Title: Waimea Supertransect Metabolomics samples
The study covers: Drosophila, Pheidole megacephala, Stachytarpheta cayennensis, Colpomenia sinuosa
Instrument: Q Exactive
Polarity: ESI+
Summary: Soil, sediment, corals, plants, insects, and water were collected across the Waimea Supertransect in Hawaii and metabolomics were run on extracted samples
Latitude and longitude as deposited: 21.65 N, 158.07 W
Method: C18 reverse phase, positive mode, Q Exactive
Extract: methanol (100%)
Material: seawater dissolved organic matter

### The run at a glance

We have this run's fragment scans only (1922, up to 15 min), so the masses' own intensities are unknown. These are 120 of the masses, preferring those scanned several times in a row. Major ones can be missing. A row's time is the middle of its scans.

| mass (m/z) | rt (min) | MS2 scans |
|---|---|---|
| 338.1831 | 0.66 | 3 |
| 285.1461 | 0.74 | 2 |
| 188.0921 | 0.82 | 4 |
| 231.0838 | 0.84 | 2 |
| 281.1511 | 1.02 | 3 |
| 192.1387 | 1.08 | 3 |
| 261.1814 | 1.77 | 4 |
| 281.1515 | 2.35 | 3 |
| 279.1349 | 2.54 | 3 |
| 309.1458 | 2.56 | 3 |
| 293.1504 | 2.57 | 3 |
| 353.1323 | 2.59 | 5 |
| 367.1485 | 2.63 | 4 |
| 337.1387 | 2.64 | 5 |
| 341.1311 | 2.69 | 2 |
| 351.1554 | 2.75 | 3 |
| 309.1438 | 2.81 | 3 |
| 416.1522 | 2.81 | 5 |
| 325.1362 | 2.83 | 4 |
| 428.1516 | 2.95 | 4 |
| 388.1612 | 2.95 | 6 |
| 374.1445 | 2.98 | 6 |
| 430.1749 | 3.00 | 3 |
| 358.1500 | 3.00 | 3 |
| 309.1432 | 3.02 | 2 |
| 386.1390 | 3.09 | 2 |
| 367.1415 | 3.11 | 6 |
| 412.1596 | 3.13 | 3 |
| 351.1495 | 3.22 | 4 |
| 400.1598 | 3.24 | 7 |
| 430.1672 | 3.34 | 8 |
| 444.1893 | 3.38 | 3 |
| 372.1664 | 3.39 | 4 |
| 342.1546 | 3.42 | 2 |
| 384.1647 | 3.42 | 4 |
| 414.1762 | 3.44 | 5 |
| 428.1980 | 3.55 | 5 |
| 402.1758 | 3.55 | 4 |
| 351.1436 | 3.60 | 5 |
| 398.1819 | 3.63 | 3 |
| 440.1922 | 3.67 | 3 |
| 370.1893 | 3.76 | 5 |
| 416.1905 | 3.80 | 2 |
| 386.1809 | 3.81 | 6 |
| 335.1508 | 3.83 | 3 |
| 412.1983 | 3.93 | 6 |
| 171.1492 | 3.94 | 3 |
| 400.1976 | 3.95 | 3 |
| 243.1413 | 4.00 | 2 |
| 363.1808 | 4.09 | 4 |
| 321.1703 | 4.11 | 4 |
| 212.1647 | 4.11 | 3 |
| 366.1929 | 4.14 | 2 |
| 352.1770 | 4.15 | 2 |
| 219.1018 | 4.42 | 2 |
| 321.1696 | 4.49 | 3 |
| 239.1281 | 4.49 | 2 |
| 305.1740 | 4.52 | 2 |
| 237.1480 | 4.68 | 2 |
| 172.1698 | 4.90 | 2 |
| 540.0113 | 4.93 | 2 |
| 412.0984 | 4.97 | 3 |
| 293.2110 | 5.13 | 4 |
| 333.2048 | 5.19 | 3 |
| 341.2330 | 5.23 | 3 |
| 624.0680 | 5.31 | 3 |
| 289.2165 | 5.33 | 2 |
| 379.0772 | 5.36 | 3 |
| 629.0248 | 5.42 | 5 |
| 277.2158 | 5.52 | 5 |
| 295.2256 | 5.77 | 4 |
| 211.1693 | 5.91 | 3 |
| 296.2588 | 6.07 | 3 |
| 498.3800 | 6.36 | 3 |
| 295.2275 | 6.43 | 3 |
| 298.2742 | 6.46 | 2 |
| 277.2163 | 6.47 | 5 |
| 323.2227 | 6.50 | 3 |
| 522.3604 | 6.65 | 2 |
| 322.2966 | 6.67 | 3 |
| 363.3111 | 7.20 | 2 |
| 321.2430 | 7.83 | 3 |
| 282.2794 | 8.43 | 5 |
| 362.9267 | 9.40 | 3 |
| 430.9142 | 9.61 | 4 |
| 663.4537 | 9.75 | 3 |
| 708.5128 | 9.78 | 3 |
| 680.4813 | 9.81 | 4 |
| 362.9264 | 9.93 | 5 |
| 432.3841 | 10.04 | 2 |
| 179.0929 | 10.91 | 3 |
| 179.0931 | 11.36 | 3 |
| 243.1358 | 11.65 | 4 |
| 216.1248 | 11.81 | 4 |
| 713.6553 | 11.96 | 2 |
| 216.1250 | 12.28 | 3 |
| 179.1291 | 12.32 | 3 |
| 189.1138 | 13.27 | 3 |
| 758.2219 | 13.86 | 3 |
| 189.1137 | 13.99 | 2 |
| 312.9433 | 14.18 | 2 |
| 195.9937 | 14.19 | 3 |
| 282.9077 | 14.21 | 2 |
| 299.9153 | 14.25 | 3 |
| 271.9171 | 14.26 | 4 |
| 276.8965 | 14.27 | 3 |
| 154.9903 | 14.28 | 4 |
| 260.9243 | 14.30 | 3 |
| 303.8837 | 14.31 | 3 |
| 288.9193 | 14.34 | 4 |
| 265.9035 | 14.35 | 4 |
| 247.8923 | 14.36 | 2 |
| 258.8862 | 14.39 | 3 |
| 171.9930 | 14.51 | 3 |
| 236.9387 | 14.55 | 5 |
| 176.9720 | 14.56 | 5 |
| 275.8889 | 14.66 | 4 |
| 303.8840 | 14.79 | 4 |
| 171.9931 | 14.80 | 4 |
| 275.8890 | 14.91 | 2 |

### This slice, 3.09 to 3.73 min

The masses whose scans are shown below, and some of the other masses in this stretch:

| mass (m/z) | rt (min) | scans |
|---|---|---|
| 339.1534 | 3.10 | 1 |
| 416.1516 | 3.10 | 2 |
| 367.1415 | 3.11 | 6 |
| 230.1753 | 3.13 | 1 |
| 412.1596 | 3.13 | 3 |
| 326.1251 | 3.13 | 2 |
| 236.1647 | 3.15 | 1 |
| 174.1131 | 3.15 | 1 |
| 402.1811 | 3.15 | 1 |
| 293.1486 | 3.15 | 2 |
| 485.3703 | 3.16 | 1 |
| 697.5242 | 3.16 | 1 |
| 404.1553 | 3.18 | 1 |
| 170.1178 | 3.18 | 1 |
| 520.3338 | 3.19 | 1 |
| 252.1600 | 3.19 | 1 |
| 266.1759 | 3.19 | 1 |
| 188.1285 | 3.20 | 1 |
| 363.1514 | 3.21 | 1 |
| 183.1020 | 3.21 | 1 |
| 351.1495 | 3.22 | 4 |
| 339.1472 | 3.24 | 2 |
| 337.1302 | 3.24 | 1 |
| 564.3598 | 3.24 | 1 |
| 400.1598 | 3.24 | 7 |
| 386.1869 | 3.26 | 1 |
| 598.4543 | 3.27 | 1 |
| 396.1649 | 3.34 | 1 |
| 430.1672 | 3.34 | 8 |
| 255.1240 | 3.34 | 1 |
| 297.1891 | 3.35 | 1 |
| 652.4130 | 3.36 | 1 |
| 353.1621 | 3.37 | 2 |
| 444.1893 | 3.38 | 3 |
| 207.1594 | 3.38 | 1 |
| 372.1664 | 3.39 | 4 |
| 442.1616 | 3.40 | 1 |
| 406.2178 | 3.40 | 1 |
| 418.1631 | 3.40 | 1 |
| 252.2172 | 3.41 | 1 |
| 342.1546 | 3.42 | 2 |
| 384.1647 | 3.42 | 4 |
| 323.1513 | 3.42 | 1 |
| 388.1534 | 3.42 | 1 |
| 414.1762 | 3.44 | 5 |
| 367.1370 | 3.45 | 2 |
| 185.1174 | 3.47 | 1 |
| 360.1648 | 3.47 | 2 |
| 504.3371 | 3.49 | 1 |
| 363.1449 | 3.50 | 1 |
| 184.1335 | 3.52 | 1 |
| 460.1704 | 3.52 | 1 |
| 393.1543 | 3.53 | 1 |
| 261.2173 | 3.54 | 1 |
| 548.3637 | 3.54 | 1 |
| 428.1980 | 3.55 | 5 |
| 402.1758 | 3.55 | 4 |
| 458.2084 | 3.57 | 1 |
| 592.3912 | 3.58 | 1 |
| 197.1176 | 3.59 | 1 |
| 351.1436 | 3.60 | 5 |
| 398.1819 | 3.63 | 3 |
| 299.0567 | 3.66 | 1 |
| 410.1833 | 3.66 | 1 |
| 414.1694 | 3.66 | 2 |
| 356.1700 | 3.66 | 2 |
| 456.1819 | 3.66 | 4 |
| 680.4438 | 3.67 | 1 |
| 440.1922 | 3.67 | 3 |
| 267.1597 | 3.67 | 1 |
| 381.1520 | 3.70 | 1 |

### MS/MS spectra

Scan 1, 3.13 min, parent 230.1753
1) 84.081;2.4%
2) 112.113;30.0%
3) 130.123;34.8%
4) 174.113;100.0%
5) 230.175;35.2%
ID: Likely Icaridin, CCC(C)OC(=O)N1CCCCC1CCO (C12H23NO3, [M+H]+).
Ranked candidates for C12H23NO3 [M+H]+:
Icaridin, CCC(C)OC(=O)N1CCCCC1CCO 81%
not listed 19%
Peak assignments:
112.113 = C7H14N+
130.123 = C7H16NO+ (*N1CCCCC1CCO)
174.113 = C8H16NO3+ (*OC(=O)N1CCCCC1CCO)
230.175 = C12H24NO3+ precursor

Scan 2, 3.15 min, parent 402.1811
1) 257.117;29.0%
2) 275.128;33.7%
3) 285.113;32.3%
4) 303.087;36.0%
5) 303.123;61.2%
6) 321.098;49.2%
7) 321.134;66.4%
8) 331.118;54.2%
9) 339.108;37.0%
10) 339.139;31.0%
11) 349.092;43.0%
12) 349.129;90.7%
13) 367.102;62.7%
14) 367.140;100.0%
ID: Reads as metal adduct ion.

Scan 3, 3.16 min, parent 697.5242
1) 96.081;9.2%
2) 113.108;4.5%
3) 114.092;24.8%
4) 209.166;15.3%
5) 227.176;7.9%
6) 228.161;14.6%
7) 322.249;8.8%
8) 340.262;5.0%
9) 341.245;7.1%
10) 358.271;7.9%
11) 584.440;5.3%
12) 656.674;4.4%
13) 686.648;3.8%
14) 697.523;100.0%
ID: Likely NCCCCCC(=O)NCCCCCC(=O)NCCCCCC(=O)NCCCCCC(=O)NCCCCCC(=O)NCCCCCC(=O)O (C36H68N6O7, [M+H]+).
Ranked candidates for C36H68N6O7 [M+H]+:
NCCCCCC(=O)NCCCCCC(=O)NCCCCCC(=O)NCCCCCC(=O)NCCCCCC(=O)NCCCCCC(=O)O 75%
not listed 25%
Peak assignments:
96.081 = C6H10N+
113.108 = C6H13N2+
114.092 = C6H12NO+ (*C(=O)CCCCCN)
209.166 = C12H21N2O+
227.176 = C12H23N2O2+ (*C(=O)CCCCCNC(=O)CCCCCN)
228.161 = C12H22NO3+ (*CCCCCC(=O)NCCCCCC(=O)O)
340.262 = C18H34N3O3+ (*C(=O)CCCCCNC(=O)CCCCCNC(=O)CCCCCN)
358.271 = C18H36N3O4+ (*NCCCCCC(=O)NCCCCCC(=O)NCCCCCC(=O)O)
584.440 = C30H58N5O6+
697.523 = C36H69N6O7+ precursor

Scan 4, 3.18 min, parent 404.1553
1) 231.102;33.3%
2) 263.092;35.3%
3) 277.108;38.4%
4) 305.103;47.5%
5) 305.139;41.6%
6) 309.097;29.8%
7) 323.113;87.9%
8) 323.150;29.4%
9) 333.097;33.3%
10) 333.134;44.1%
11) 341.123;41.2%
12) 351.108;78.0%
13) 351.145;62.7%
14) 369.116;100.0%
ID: Likely formula C17H22O10 ([M+NH4]+, ion C17H26NO10+).
Peak assignments:
231.102 = C14H15O3+
263.092 = C14H15O5+
277.108 = C15H17O5+
305.103 = C16H17O6+
309.097 = C15H17O7+
323.113 = C16H19O7+
333.097 = C17H17O7+
341.123 = C16H21O8+
351.108 = C17H19O8+

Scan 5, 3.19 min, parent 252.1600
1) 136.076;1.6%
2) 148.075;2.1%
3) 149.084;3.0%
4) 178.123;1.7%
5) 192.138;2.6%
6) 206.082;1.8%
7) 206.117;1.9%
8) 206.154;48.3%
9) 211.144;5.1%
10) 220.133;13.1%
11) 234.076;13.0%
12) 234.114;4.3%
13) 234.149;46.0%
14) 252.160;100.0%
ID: Likely formula C14H21NO3 ([M+H]+, ion C14H22NO3+).
Ranked candidates for C14H21NO3 [M+H]+:
CCCCCCCNc1c(O)cccc1C(=O)O 10%
not listed 90%
Peak assignments:
148.075 = C9H10NO+
206.154 = C13H20NO+
220.133 = C13H18NO2+
234.149 = C14H20NO2+
252.160 = C14H22NO3+ precursor

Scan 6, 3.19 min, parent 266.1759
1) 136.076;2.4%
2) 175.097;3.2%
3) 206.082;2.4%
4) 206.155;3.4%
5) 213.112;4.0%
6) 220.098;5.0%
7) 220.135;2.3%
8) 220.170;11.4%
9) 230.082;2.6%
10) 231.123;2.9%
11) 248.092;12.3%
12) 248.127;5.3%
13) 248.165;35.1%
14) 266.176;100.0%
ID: Likely formula C15H23NO3 ([M+H]+, ion C15H24NO3+).
Peak assignments:
136.076 = C8H10NO+
206.155 = C13H20NO+
220.135 = C13H18NO2+
220.170 = C14H22NO+
248.165 = C15H22NO2+
266.176 = C15H24NO3+ precursor

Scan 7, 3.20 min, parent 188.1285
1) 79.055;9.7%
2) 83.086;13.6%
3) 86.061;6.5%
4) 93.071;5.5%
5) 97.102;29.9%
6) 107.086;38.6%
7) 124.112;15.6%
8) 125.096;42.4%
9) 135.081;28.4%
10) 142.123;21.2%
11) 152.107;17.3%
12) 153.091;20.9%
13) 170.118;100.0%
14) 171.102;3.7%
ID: Tentatively 9-amino-9-oxononanoic acid, NC(=O)CCCCCCCC(=O)O (C9H17NO3, [M+H]+). Class: Fatty Acyls.
Ranked candidates for C9H17NO3 [M+H]+:
9-amino-9-oxononanoic acid, NC(=O)CCCCCCCC(=O)O 53%
8-amino-7-oxononanoic acid, CC(N)C(=O)CCCCCC(=O)O 7%
8-amino-2-methyl-8-oxooctanoic acid, CC(CCCCCC(N)=O)C(=O)O 5%
not listed 35%
Peak assignments:
79.055 = C6H7+
83.086 = C6H11+
86.061 = C4H8NO+
93.071 = C7H9+
97.102 = C7H13+
107.086 = C8H11+
124.112 = C8H14N+
125.096 = C8H13O+
135.081 = C9H11O+
142.123 = C8H16NO+
152.107 = C9H14NO+
153.091 = C9H13O2+
170.118 = C9H16NO2+

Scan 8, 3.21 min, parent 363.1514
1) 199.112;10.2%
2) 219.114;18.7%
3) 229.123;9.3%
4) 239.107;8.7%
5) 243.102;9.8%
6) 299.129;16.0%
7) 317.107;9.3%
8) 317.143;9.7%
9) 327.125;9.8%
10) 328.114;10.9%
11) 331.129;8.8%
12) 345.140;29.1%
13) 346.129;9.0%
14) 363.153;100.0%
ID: Ion formula probably C22H20FN2O2+.
Ranked candidates for C22H19FN2O2 [M+H]+:
Nc1cc(-c2cc(F)ccc2C(=O)O)ccc1N1CCCc2ccccc21 18%
not listed 82%
Peak assignments:
199.112 = C14H15O+
219.114 = C12H15N2O2+
229.123 = C15H17O2+
239.107 = C16H15O2+
317.143 = C21H19NO2+•
328.114 = C22H15FNO+
345.140 = C22H18FN2O+
363.153 = C22H20FN2O2+ precursor

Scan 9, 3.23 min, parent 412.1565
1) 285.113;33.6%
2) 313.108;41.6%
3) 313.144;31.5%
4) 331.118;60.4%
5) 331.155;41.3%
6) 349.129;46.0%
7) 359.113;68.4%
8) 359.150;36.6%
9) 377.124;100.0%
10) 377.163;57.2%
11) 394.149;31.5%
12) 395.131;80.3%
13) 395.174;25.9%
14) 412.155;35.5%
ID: Reads as calcium adduct ion (CaC14H32N2O7S+).

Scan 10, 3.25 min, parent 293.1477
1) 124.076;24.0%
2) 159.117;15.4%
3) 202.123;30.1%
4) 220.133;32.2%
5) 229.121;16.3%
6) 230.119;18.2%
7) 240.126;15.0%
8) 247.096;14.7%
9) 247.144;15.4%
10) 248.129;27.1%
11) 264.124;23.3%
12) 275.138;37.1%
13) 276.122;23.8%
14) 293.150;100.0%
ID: Ion formula probably C13H22N2NaO4+. A better scan would help confirm this.
Peak assignments:
124.076 = C7H10NO+
159.117 = C12H15+
202.123 = C13H16NO+
220.133 = C13H18NO2+
247.096 = C12H16NaO4+
247.144 = C12H20N2NaO2+
275.138 = C13H20N2NaO3+
276.122 = C13H19NNaO4+
293.150 = C13H22N2NaO4+ precursor

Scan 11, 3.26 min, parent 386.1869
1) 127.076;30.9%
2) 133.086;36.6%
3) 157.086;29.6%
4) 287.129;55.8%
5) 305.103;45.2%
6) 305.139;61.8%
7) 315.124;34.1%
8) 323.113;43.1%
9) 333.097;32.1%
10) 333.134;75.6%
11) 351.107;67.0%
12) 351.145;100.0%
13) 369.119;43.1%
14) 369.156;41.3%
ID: Reads as calcium adduct ion (CaC17H32NO6+).

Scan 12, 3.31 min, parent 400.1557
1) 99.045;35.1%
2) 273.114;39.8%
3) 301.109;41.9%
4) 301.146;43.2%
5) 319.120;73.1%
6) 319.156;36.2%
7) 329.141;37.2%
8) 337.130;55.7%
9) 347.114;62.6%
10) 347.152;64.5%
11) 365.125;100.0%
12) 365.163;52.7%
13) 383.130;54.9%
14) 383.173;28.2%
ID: Precursor loses NH3 to 383.130. Fragments with one fitting formula: 99.045 C5H7O2+. No formula scored well. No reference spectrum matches.

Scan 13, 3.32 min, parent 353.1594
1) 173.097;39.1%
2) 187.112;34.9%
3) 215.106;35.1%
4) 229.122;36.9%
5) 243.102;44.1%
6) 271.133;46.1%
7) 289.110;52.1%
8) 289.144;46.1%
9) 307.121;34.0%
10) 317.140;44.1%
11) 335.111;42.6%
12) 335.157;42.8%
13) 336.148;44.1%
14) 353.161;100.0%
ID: Likely formula C18H24O7 ([M+H]+, ion C18H25O7+).
Peak assignments:
173.097 = C12H13O+
187.112 = C13H15O+
243.102 = C15H15O3+
271.133 = C17H19O3+
289.144 = C17H21O4+
317.140 = C18H21O5+
353.161 = C18H25O7+ precursor

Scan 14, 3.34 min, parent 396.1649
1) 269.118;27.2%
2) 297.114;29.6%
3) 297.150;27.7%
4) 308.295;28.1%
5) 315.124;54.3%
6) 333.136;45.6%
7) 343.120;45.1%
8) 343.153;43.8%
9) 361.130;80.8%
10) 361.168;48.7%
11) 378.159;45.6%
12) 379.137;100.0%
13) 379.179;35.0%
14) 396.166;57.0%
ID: Likely formula C19H22O8 ([M+NH4]+, ion C19H26NO8+).
Peak assignments:
269.118 = C17H17O3+
297.114 = C18H17O4+
315.124 = C18H19O5+
333.136 = C18H21O6+
343.120 = C19H19O6+
361.130 = C19H21O7+
396.166 = C19H26NO8+ precursor

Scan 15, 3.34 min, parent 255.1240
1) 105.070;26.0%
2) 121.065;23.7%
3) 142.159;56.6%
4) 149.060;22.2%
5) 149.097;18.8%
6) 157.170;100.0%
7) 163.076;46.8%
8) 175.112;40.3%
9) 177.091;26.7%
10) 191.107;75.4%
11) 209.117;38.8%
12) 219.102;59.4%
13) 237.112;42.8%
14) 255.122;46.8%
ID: Likely formula C13H18O5 ([M+H]+, ion C13H19O5+).
Peak assignments:
105.070 = C8H9+
121.065 = C8H9O+
149.060 = C9H9O2+
149.097 = C10H13O+
163.076 = C10H11O2+
175.112 = C12H15O+
177.091 = C11H13O2+
191.107 = C12H15O2+
209.117 = C12H17O3+
219.102 = C13H15O3+
255.122 = C13H19O5+ precursor

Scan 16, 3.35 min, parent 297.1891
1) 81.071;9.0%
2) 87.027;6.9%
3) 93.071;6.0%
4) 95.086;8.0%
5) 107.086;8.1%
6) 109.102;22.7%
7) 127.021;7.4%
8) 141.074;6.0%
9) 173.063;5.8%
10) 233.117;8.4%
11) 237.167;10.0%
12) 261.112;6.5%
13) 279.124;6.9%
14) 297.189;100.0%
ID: Fragments with one fitting formula: 109.102 C8H13+, 107.086 C8H11+, 95.086 C7H11+, 93.071 C7H9+, 81.071 C6H9+. Tentative formulas, best first: C17H29O2S+, score 0.35. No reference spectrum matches.

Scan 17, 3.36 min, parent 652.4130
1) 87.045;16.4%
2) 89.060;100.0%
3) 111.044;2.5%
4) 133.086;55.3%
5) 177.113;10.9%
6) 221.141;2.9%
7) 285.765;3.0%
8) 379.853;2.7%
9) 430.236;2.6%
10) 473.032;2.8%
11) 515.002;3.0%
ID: Likely HO-PEG14-OH, OCCOCCOCCOCCOCCOCCOCCOCCOCCOCCOCCOCCOCCOCCO (C28H58O15, [M+NH4]+). Class: Organooxygen compounds.
Ranked candidates for C28H58O15 [M+NH4]+:
HO-PEG14-OH, OCCOCCOCCOCCOCCOCCOCCOCCOCCOCCOCCOCCOCCOCCO 85%
not listed 15%
Peak assignments:
87.045 = C4H7O2+
89.060 = C4H9O2+ (*CCOCCO)
133.086 = C6H13O3+ (*CCOCCOCCO)
177.113 = C8H17O4+ (*CCOCCOCCOCCO)

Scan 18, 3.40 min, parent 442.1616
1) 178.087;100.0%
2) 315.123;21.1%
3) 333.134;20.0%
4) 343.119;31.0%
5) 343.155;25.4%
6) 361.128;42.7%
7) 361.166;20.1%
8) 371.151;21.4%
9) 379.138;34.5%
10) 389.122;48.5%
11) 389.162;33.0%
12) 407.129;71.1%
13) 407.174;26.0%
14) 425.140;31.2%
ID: No formula scored well. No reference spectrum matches.

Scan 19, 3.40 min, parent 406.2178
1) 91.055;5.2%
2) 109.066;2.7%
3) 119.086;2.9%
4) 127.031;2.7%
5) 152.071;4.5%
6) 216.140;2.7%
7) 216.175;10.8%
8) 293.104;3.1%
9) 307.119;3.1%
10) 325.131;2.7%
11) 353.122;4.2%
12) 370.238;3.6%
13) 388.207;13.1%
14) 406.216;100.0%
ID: Precursor loses H2O to 388.207. Fragments with one fitting formula: 119.086 C9H11+, 109.066 C7H9O+, 91.055 C7H7+. Tentative formulas, best first: C19H37NO4PS+, score 0.09. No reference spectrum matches.

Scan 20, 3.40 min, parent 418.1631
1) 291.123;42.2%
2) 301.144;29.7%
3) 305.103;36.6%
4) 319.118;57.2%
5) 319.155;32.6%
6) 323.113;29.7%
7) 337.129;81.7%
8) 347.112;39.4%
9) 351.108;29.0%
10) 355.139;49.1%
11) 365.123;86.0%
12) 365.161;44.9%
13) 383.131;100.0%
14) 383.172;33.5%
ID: No formula scored well. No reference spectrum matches.

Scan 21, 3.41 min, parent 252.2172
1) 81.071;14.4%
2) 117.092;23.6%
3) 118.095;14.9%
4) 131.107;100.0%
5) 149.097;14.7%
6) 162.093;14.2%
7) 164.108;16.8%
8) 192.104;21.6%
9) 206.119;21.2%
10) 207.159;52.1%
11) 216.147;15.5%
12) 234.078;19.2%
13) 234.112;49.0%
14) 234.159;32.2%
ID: Ion formula probably C12H30NO4+.

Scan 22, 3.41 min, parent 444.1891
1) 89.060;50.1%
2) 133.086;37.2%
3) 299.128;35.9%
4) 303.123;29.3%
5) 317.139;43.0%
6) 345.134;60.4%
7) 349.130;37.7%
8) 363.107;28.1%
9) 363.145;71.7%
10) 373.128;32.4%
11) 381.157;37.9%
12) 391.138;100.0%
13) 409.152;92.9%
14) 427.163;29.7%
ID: Likely formula C20H26O10 ([M+NH4]+, ion C20H30NO10+).
Peak assignments:
89.060 = C4H9O2+
133.086 = C6H13O3+
299.128 = C18H19O4+
303.123 = C17H19O5+
317.139 = C18H21O5+
345.134 = C19H21O6+
349.130 = C18H21O7+
363.145 = C19H23O7+
381.157 = C19H25O8+
409.152 = C20H25O9+
427.163 = C20H27O10+

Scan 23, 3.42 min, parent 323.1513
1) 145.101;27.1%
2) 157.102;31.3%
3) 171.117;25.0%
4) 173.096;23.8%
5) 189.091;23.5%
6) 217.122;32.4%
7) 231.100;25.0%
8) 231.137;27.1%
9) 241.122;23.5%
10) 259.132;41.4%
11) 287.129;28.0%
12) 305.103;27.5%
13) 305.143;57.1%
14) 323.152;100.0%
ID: Reads as calcium adduct ion (CaC14H28O4Na+).

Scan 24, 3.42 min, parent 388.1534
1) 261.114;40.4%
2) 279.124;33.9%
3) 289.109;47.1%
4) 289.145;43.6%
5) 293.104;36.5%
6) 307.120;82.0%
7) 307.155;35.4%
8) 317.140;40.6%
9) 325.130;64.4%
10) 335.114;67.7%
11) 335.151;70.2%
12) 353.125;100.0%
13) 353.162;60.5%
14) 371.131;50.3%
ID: No formula scored well. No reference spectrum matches.

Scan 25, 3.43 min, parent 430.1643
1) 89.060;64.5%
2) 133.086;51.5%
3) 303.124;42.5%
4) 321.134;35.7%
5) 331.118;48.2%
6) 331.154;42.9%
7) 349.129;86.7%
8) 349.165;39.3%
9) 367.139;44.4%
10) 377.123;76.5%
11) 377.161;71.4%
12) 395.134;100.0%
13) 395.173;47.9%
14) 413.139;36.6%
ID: Precursor loses NH3 to 413.139. Fragments with one fitting formula: 89.060 C4H9O2+. No formula scored well. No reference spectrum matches.

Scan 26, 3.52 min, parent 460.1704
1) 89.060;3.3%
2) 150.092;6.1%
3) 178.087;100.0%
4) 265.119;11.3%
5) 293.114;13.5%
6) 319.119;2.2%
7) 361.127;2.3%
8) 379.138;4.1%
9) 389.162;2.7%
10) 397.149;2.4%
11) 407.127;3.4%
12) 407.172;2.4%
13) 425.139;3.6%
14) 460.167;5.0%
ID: Fragments with one fitting formula: 150.092 C9H12NO+. Tentative formulas, best first: C18H32NNaO9P+, score 0.08. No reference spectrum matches.

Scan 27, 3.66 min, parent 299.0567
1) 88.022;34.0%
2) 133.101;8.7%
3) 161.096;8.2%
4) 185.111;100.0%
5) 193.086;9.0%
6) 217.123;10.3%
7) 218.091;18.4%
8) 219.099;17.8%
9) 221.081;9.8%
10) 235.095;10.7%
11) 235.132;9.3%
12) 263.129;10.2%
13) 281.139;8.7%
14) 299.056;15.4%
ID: Fragments with one fitting formula: 133.101 C10H13+. No formula scored well. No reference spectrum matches.

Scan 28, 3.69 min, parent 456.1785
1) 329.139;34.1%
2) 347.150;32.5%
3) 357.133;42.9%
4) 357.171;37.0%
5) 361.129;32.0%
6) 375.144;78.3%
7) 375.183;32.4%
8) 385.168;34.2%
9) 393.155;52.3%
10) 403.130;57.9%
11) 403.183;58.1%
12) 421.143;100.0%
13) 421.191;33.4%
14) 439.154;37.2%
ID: Reads as metal adduct ion.

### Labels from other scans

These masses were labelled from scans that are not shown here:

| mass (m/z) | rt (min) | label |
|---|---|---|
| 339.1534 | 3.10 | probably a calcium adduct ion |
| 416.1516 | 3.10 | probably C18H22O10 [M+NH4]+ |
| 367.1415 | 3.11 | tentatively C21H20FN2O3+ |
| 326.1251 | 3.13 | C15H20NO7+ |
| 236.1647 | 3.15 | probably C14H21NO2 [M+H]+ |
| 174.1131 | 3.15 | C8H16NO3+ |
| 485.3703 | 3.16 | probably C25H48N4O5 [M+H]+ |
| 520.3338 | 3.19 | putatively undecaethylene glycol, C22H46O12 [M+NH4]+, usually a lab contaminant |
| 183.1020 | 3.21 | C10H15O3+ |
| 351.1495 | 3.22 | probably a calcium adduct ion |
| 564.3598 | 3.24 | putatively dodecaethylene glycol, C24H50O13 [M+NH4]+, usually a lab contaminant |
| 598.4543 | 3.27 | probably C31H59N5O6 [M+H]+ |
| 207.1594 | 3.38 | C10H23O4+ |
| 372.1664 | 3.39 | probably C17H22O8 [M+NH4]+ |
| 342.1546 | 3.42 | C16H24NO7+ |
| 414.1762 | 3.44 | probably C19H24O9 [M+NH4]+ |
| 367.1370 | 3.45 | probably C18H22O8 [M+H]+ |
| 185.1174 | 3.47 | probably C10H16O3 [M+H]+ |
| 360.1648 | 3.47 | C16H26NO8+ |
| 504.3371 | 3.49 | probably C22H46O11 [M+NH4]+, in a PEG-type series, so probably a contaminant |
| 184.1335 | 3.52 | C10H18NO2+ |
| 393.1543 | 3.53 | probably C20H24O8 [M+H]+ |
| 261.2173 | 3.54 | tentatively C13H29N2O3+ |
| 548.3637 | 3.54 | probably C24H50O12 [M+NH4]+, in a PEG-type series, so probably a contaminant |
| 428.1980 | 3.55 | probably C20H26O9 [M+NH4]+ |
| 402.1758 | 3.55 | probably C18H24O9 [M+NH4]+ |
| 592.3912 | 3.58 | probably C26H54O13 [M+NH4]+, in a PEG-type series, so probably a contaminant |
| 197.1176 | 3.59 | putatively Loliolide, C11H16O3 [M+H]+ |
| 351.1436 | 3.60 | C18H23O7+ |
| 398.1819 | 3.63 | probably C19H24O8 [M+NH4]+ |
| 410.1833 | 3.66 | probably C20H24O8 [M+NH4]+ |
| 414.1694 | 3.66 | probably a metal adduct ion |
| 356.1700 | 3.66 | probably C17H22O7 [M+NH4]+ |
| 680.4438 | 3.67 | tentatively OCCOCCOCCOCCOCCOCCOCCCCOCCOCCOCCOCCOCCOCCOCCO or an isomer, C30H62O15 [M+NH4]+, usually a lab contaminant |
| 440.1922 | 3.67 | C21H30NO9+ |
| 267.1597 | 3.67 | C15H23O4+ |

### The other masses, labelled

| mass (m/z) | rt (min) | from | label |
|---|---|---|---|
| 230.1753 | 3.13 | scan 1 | likely Icaridin, C12H23NO3 [M+H]+ |
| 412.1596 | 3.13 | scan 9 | probably a calcium adduct ion |
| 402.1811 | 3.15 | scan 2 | probably a metal adduct ion |
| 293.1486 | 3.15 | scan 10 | tentatively C13H22N2NaO4+ |
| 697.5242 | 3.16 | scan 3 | likely NCCCCCC(=O)NCCCCCC(=O)NCCCCCC(=O)NCCCCCC(=O)NCCCCCC(=O)NCCCCCC(=O)O, C36H68N6O7 [M+H]+, usually a lab contaminant |
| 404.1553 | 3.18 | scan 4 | probably C17H22O10 [M+NH4]+ |
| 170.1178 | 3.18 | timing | probably [M+H-H2O]+ of the molecule that gives 188.1285 (tentatively 9-amino-9-oxononanoic acid) |
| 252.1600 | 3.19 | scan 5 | probably C14H21NO3 [M+H]+ |
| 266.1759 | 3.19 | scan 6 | probably C15H23NO3 [M+H]+ |
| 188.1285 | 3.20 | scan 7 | tentatively 9-amino-9-oxononanoic acid, C9H17NO3 [M+H]+ |
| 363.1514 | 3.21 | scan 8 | tentatively C22H20FN2O2+ |
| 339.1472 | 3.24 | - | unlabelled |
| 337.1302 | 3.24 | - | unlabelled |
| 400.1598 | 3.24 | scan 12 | unlabelled |
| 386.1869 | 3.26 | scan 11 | probably a calcium adduct ion |
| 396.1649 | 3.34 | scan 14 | probably C19H22O8 [M+NH4]+ |
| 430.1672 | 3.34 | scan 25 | unlabelled |
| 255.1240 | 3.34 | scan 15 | probably C13H18O5 [M+H]+ |
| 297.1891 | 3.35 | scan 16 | unlabelled |
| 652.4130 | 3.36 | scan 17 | likely HO-PEG14-OH, C28H58O15 [M+NH4]+, usually a lab contaminant |
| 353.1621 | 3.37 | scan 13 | probably C18H24O7 [M+H]+ |
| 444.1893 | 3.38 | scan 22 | probably C20H26O10 [M+NH4]+ |
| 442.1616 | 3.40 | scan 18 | unlabelled |
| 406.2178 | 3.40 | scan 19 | unlabelled |
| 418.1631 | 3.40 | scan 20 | unlabelled |
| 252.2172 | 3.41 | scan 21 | tentatively C12H30NO4+ |
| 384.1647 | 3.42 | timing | probably [M+NH4]+ of the molecule that gives 367.1370 (C18H22O8) |
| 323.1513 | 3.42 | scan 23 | probably a calcium adduct ion |
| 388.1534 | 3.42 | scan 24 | unlabelled |
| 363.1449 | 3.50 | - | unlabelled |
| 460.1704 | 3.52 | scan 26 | unlabelled |
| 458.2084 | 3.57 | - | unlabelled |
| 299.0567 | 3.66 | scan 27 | unlabelled |
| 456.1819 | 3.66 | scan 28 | probably a metal adduct ion |
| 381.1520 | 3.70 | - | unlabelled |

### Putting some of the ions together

- At 3.20 min, 2 masses probably come from one molecule, tentatively 9-amino-9-oxononanoic acid (C9H17NO3): 188.1285 [M+H]+ and 170.1178 [M+H-H2O]+.
- At 3.45 min, 2 masses probably come from one molecule, C18H22O8: 367.1370 [M+H]+ and 384.1647 [M+NH4]+.